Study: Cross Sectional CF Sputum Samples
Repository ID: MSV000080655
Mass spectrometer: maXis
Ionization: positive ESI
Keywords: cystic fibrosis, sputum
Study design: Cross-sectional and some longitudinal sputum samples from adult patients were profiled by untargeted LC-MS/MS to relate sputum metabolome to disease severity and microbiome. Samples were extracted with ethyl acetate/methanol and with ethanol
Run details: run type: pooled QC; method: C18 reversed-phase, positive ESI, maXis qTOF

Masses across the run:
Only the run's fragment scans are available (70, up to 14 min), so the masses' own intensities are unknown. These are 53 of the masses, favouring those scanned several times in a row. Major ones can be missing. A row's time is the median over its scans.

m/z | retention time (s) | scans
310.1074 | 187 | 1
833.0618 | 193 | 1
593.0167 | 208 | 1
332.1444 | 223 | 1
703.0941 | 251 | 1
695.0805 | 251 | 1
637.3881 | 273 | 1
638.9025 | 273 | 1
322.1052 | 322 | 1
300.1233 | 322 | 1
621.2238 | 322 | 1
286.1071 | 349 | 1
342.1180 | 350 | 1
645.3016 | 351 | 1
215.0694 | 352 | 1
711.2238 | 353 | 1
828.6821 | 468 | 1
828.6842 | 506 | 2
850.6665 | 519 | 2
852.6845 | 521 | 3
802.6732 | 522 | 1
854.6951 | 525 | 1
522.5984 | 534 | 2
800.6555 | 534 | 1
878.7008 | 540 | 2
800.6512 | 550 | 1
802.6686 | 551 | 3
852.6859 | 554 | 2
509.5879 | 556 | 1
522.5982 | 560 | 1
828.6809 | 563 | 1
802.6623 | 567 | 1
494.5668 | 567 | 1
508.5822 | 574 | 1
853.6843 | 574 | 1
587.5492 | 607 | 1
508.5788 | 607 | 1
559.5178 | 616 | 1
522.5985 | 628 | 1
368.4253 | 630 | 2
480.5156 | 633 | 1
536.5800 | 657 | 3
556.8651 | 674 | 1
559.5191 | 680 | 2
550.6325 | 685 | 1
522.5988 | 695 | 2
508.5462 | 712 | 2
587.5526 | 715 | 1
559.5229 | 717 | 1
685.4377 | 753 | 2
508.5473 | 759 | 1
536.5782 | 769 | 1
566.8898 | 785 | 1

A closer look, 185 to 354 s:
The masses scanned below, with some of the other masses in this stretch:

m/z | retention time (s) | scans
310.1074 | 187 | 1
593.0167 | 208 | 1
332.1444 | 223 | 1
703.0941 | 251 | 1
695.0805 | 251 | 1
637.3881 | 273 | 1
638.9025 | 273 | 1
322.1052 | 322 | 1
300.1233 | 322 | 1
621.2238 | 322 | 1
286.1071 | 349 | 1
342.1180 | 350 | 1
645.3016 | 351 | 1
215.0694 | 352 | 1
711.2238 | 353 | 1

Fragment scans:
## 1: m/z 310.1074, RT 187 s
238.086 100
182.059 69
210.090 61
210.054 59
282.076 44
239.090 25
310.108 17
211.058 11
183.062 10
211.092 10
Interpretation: Best ion formula, uncertain: C18H16NO4+. Estimated probability 0.58.
Peak assignments:
- 182.059 C12H8NO+
- 210.054 C13H8NO2+
- 210.090 C14H12NO+
- 238.086 C15H12NO2+
- 282.076 C16H12NO4+
- 310.108 precursor

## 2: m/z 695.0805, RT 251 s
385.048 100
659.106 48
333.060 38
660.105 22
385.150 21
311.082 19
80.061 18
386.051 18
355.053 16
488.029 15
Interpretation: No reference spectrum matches. No formula scored well. Mass differences fit HCl to 659.106.

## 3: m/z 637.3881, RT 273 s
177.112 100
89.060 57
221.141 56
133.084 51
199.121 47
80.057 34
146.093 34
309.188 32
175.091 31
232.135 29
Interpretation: Best ion formula, uncertain: C33H58NaO10+. The call may need more than this one scan. Some main peaks are unassigned, so the spectrum may be mixed.

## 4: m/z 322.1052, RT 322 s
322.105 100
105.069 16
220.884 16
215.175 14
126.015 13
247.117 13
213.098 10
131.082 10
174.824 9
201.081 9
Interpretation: Composition C17H17NNaO4+; not identified further. This ion alone may not settle the call.

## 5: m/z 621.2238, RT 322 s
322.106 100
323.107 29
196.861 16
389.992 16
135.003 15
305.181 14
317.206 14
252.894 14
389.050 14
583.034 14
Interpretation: Composition C34H34N2NaO8+; not identified further. This ion alone may not settle the call.

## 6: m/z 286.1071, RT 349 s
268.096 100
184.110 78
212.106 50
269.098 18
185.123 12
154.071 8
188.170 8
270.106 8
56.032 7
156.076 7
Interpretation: Likely Coumarin 343, O=C(O)c1cc2cc3c4c(c2oc1=O)CCCN4CCC3 (C16H15NO4, [M+H]+). Estimated probability 0.77. Class: Coumarins and derivatives.
Peak assignments:
- 212.106 C14H14NO+
- 268.096 C16H14NO3+
Ranked candidates for C16H15NO4 [M+H]+:
- Coumarin 343, O=C(O)c1cc2cc3c4c(c2oc1=O)CCCN4CCC3: 0.77
- other: 0.23

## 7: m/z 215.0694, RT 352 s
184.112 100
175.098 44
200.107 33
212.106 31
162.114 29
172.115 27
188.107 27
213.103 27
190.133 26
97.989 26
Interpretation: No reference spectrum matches. No formula scored well.

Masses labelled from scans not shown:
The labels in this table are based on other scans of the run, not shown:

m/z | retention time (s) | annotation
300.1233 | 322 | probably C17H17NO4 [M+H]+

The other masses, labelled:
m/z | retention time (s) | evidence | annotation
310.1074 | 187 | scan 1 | tentatively C18H16NO4+
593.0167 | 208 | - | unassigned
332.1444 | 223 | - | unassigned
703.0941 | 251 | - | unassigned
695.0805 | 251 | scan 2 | unassigned
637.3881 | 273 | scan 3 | tentatively C33H58NaO10+ (the spectrum may be mixed)
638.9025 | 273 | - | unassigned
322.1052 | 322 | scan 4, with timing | probably [M+Na]+ of the molecule that gives 300.1233 (C17H17NO4)
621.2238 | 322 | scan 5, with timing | probably [2M+Na]+ of the molecule that gives 300.1233 (C17H17NO4)
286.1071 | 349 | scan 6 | likely Coumarin 343, C16H15NO4 [M+H]+, usually a lab contaminant
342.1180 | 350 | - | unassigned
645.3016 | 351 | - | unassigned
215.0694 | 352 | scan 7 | unassigned
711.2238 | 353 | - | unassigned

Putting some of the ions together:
- At 322 s, 3 masses probably come from one molecule, C17H17NO4: 300.1233 [M+H]+, 322.1052 [M+Na]+ and 621.2238 [2M+Na]+.